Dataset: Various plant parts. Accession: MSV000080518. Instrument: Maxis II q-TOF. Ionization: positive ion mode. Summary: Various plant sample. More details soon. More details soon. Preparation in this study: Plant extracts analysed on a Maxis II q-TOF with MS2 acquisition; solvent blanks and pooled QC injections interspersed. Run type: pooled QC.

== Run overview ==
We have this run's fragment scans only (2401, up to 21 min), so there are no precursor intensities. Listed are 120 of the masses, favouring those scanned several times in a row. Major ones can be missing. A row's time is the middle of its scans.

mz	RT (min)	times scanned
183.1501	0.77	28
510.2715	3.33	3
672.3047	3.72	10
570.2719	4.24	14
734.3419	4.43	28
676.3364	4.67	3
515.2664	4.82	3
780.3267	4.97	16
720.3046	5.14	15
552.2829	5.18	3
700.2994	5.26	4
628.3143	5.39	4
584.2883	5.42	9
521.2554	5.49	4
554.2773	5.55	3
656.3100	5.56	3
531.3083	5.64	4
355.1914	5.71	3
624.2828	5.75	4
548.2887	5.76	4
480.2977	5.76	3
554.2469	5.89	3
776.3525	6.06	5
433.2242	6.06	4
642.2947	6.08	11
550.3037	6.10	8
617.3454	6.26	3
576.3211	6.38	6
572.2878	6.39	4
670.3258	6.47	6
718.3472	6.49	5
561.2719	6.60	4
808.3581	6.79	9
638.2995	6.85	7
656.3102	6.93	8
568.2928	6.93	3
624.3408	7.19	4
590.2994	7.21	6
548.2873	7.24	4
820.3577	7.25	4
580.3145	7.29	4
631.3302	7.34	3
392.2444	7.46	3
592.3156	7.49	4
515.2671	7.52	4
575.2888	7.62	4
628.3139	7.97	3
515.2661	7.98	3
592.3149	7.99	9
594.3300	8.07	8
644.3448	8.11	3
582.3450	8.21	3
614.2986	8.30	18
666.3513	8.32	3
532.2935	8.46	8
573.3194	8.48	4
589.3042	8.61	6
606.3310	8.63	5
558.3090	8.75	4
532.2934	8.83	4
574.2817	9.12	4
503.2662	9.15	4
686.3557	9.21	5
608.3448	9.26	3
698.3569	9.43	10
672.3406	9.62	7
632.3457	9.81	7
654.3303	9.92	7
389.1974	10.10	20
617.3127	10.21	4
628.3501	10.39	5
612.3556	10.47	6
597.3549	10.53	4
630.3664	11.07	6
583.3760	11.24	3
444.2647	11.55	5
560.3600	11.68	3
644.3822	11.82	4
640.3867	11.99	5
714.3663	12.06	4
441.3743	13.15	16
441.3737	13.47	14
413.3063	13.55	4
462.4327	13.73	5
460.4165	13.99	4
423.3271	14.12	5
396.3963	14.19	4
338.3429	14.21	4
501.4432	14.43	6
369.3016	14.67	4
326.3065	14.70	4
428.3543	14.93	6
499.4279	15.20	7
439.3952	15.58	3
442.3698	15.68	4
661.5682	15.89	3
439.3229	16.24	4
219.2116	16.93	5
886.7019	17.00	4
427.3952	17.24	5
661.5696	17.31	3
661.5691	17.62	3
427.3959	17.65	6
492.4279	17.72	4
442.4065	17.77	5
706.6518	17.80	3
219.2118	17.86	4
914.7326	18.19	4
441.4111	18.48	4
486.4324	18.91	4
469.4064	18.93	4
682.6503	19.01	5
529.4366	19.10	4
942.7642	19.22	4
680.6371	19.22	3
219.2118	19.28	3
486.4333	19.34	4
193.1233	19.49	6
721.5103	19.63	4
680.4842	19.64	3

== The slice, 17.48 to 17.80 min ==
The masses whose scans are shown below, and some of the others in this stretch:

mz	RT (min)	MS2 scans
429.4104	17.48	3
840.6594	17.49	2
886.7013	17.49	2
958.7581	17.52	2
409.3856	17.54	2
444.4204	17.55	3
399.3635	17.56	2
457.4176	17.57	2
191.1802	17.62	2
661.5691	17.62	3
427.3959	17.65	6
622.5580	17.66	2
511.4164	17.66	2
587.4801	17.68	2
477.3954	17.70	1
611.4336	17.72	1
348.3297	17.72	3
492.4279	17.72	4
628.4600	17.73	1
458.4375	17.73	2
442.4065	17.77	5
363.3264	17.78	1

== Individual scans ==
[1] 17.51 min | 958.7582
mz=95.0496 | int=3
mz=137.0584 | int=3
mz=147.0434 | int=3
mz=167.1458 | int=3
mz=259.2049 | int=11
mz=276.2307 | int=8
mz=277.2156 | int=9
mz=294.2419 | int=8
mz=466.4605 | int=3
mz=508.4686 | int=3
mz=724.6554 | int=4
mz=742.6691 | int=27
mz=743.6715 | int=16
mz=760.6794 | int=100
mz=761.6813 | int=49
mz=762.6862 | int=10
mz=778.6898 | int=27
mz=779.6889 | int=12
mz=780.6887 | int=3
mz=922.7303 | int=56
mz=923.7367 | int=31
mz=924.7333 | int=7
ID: Neutral losses: 2 H2O to 922.7303, C6H12O6 to 778.6898.

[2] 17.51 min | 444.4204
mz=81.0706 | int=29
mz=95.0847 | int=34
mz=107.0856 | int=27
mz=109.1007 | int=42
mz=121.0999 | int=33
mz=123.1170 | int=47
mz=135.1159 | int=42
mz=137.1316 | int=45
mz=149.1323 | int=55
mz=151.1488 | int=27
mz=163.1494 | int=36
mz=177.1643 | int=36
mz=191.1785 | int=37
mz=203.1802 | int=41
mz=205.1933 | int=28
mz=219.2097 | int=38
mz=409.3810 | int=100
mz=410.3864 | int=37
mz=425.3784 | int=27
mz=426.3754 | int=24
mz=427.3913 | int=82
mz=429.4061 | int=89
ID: Neutral losses: NH3 to 427.3913, H2O + NH3 to 409.3810. C30H54NO+; most likely C30H50O as [M+NH4]+. No structure assigned. A better scan would help confirm this.

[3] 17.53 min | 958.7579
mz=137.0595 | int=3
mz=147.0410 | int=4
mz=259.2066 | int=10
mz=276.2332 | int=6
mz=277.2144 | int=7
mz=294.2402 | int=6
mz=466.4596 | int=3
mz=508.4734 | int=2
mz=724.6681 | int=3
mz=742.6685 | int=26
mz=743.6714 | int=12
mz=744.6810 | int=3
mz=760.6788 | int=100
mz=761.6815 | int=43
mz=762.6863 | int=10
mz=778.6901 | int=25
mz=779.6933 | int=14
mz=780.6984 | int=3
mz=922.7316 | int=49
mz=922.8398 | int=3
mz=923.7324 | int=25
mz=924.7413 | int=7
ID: Neutral losses: 2 H2O to 922.7316, C6H12O6 to 778.6901.

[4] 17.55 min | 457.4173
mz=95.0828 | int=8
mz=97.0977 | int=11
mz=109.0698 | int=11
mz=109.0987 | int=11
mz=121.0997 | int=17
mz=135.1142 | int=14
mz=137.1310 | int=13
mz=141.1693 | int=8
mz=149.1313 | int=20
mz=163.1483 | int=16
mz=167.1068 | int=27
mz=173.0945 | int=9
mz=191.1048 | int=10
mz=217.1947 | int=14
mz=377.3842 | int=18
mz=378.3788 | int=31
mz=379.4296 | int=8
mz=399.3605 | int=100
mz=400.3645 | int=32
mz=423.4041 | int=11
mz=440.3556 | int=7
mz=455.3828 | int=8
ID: Small ions: 163.1483 C12H19+.

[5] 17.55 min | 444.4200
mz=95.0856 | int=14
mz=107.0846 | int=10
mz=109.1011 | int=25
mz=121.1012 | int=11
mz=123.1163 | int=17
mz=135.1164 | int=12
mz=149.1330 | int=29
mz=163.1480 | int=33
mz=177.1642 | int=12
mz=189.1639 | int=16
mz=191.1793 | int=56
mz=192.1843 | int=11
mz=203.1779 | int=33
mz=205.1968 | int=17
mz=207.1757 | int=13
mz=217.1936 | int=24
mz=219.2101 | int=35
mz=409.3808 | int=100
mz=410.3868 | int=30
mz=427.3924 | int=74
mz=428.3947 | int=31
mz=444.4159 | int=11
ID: Neutral losses: NH3 to 427.3924, H2O + NH3 to 409.3808. C30H54NO+; most likely C30H50O as [M+NH4]+. No structure assigned. A better scan would help confirm this.

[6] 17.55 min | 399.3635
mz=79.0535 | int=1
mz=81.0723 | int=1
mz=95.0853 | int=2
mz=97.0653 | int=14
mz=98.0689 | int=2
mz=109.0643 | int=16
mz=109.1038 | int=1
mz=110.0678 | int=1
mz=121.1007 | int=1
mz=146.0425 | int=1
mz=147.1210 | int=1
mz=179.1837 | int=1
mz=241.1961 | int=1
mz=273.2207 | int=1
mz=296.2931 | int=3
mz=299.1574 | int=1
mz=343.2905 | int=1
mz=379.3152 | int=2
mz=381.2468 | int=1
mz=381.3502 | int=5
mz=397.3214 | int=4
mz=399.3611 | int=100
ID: Neutral losses: H2O to 381.3502. C28H47O+; most likely C28H46O as [M+H]+. No structure assigned. A better scan would help confirm this.
Chance of each structure for C28H46O [M+H]+:
  CCC(C)CCCC(C)C1CCC2C3CCC4=CC(=O)CCC4(C)C3CCC12C: 0.21
  campest-4-en-3-one, CC(C)C(C)CCC(C)C1CCC2C3CCC4=CC(=O)CCC4(C)C3CCC12C: 0.07
  CC(C)CCCC(C)C1CCC2C3C(C)CC4=CC(=O)CCC4(C)C3CCC12C: 0.04
  other: 0.68

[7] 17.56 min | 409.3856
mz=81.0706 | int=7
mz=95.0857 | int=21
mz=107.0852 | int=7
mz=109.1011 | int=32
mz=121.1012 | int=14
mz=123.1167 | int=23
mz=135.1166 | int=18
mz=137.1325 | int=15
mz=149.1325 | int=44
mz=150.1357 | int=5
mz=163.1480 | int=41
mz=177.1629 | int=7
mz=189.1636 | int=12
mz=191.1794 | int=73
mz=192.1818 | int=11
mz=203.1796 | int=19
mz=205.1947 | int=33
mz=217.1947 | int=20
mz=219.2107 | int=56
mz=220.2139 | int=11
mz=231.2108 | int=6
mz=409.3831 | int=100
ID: Composition C30H49+; not identified further. A better scan would help confirm this.

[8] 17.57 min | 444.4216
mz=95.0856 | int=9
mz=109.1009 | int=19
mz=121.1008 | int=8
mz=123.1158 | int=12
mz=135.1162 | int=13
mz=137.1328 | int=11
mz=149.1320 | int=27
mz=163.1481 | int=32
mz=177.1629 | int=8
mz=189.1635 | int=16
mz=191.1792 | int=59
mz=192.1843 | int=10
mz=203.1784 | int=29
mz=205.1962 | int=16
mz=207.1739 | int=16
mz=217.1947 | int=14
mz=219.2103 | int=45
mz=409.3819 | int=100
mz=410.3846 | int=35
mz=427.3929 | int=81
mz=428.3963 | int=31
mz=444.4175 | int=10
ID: Neutral losses: NH3 to 427.3929, H2O + NH3 to 409.3819. Composition C30H54NO+; not identified further. A better scan would help confirm this.

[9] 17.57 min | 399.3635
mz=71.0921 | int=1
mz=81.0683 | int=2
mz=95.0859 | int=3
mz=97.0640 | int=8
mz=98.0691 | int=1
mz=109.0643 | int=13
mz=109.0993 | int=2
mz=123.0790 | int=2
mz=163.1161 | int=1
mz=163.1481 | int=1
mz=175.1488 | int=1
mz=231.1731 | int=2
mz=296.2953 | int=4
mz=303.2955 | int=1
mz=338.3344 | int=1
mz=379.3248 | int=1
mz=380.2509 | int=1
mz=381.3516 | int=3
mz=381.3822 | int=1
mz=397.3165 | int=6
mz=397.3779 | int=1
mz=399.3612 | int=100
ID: Neutral losses: H2O to 381.3516. C28H47O+; most likely C28H46O as [M+H]+. No structure assigned. Likely class: Steroids and steroid derivatives.
Chance of each structure for C28H46O [M+H]+:
  CCC(C)CCCC(C)C1CCC2C3CCC4=CC(=O)CCC4(C)C3CCC12C: 0.29
  campest-4-en-3-one, CC(C)C(C)CCC(C)C1CCC2C3CCC4=CC(=O)CCC4(C)C3CCC12C: 0.10
  CC(C)CCCC(C)C1CCC2C3C(C)CC4=CC(=O)CCC4(C)C3CCC12C: 0.05
  other: 0.56

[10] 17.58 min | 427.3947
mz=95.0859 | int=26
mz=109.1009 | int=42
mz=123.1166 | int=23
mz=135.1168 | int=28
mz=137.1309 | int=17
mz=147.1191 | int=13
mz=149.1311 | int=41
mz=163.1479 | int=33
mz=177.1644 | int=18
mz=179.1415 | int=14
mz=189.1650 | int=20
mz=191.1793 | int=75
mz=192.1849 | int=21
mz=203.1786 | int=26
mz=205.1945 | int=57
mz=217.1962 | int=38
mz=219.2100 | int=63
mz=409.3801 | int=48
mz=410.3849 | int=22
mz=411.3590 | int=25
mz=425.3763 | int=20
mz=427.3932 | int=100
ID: Neutral losses: H2O to 409.3801. Composition C30H51O+; not identified further. A better scan would help confirm this.

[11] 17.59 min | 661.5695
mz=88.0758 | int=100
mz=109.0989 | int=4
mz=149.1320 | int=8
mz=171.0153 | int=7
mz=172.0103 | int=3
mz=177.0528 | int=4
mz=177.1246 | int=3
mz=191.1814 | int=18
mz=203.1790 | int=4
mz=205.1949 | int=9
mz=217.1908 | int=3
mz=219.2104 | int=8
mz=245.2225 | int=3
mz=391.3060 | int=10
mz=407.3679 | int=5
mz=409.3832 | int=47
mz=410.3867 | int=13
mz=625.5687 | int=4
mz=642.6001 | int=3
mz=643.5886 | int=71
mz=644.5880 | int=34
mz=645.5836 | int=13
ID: Tentative composition C37H77N2O7+. This ion alone may not settle the call.

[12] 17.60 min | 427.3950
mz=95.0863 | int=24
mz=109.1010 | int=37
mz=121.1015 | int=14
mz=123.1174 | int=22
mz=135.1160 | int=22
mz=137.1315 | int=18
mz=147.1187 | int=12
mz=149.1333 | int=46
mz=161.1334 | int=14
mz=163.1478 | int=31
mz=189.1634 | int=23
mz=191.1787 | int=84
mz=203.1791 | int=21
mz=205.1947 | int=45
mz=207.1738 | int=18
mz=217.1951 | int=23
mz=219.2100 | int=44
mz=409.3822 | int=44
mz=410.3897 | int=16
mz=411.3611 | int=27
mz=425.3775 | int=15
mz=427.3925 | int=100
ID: Neutral losses: H2O to 409.3822. Composition C30H51O+; not identified further. A better scan would help confirm this.

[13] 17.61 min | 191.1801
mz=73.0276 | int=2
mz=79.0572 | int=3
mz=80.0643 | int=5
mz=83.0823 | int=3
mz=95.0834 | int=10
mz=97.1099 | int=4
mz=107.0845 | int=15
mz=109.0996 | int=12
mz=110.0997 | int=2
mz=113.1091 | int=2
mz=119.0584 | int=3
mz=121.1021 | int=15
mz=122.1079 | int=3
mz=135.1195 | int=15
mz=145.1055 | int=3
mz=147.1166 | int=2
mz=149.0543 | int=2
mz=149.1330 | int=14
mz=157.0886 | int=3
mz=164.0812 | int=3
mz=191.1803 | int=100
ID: Neutral losses: C3H6 to 149.1330. Composition C14H23+; not identified further. A better scan would help confirm this.

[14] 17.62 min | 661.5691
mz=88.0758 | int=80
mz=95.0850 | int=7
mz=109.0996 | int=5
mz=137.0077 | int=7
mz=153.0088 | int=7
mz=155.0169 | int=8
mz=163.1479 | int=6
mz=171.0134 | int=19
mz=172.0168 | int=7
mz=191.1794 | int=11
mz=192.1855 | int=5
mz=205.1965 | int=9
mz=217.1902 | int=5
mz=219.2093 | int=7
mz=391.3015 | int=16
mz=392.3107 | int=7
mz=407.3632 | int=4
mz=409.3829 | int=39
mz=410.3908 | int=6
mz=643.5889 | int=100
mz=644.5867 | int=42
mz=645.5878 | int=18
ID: Tentative composition C37H77N2O7+. This ion alone may not settle the call. Much of the strong signal is not assigned to this ion.

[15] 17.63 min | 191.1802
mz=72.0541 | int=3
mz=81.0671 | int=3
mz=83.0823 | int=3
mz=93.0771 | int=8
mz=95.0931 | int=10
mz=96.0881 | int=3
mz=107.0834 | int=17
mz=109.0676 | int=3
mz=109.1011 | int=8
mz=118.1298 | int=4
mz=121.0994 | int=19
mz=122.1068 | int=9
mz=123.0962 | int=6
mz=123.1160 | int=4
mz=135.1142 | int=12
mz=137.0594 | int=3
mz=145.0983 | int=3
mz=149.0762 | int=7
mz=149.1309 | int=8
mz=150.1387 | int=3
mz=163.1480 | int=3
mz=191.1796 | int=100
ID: Neutral losses: C2H4 to 163.1480, C5H8 to 123.1160. Tentative composition C14H23+.

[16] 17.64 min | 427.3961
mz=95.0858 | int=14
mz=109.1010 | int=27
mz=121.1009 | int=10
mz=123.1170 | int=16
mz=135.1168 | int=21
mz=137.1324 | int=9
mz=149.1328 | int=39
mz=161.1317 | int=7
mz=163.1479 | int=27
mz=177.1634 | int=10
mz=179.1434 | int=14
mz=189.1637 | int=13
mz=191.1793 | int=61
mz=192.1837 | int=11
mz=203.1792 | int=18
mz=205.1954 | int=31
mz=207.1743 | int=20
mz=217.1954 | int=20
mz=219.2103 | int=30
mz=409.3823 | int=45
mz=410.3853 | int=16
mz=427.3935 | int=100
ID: Neutral losses: H2O to 409.3823. Composition C30H51O+; not identified further. A better scan would help confirm this.

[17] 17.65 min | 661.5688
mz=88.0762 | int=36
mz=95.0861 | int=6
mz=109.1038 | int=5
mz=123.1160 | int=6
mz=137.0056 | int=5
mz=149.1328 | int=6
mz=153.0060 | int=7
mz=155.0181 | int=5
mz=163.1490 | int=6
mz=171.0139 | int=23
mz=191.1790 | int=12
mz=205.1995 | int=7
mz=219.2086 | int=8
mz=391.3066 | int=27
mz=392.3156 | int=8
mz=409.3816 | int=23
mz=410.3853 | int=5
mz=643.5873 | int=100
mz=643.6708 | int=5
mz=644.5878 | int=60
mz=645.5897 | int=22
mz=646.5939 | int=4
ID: Tentative composition C37H77N2O7+. This ion alone may not settle the call. Much of the strong signal is not assigned to this ion.

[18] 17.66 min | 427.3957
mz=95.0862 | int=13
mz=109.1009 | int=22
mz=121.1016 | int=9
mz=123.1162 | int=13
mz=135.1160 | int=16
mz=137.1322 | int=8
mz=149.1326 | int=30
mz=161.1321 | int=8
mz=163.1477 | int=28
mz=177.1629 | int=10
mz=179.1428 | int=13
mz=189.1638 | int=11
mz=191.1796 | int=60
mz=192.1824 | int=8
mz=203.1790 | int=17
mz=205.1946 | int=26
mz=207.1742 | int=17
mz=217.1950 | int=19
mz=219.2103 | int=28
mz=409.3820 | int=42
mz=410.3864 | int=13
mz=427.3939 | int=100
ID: Neutral losses: H2O to 409.3820. Composition C30H51O+; not identified further. A better scan would help confirm this.

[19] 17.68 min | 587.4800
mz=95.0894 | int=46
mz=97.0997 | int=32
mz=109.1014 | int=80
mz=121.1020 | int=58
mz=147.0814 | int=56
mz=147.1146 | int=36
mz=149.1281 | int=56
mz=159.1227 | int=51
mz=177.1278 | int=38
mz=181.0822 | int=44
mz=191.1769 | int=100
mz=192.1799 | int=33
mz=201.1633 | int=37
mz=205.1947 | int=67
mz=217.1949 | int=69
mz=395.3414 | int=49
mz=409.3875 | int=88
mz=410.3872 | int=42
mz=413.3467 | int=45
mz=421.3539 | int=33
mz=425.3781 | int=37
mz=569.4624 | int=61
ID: Small ions: 121.1020 C9H13+, 97.0997 C7H13+.

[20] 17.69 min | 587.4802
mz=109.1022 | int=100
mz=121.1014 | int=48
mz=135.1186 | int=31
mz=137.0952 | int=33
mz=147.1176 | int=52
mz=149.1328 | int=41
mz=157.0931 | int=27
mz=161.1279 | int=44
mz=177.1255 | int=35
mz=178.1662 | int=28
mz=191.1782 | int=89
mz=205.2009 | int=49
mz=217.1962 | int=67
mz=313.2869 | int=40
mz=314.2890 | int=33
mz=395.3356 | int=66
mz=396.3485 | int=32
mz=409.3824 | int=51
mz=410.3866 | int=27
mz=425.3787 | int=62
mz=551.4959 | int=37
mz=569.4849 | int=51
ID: Small ions: 149.1328 C11H17+, 109.1022 C8H13+.

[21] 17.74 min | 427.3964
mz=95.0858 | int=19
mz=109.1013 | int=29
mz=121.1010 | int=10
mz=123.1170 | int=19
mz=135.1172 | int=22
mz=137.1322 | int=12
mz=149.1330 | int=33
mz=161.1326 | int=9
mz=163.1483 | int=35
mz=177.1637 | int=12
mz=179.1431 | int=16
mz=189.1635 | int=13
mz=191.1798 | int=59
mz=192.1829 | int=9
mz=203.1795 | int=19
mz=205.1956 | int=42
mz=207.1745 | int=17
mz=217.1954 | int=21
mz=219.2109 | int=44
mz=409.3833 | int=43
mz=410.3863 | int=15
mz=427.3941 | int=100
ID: Neutral losses: H2O to 409.3833. Composition C30H51O+; not identified further. A better scan would help confirm this.

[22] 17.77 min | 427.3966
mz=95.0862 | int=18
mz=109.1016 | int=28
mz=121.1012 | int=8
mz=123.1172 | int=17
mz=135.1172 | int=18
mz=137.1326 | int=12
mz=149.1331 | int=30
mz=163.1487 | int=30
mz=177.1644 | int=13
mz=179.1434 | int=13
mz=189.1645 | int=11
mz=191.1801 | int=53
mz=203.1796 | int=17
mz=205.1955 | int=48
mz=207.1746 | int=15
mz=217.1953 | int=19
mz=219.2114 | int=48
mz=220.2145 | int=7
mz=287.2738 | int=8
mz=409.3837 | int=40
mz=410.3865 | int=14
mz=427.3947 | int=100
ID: Neutral losses: H2O to 409.3837. Composition C30H51O+; not identified further. A better scan would help confirm this.

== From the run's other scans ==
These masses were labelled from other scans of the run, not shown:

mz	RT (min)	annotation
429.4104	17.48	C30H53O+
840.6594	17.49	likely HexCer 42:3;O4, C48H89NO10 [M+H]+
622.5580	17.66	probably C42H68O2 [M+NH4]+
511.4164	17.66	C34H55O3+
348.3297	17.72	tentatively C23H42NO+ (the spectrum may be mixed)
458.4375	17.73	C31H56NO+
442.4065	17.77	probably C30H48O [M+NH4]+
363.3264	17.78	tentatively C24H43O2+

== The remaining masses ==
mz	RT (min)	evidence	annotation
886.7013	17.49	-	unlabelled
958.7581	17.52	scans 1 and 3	unlabelled
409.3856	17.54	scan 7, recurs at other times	probably C30H49+ (perhaps background, or a peak's tail)
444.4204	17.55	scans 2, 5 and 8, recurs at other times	probably C30H50O [M+NH4]+ (perhaps background, or a peak's tail)
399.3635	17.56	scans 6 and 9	probably C28H46O [M+H]+
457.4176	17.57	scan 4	unlabelled
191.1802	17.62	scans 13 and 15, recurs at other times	probably C14H23+ (perhaps background, or a peak's tail)
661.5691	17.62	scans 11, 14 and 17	tentatively C37H77N2O7+
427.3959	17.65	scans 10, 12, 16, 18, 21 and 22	probably C30H51O+
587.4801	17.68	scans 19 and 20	unlabelled
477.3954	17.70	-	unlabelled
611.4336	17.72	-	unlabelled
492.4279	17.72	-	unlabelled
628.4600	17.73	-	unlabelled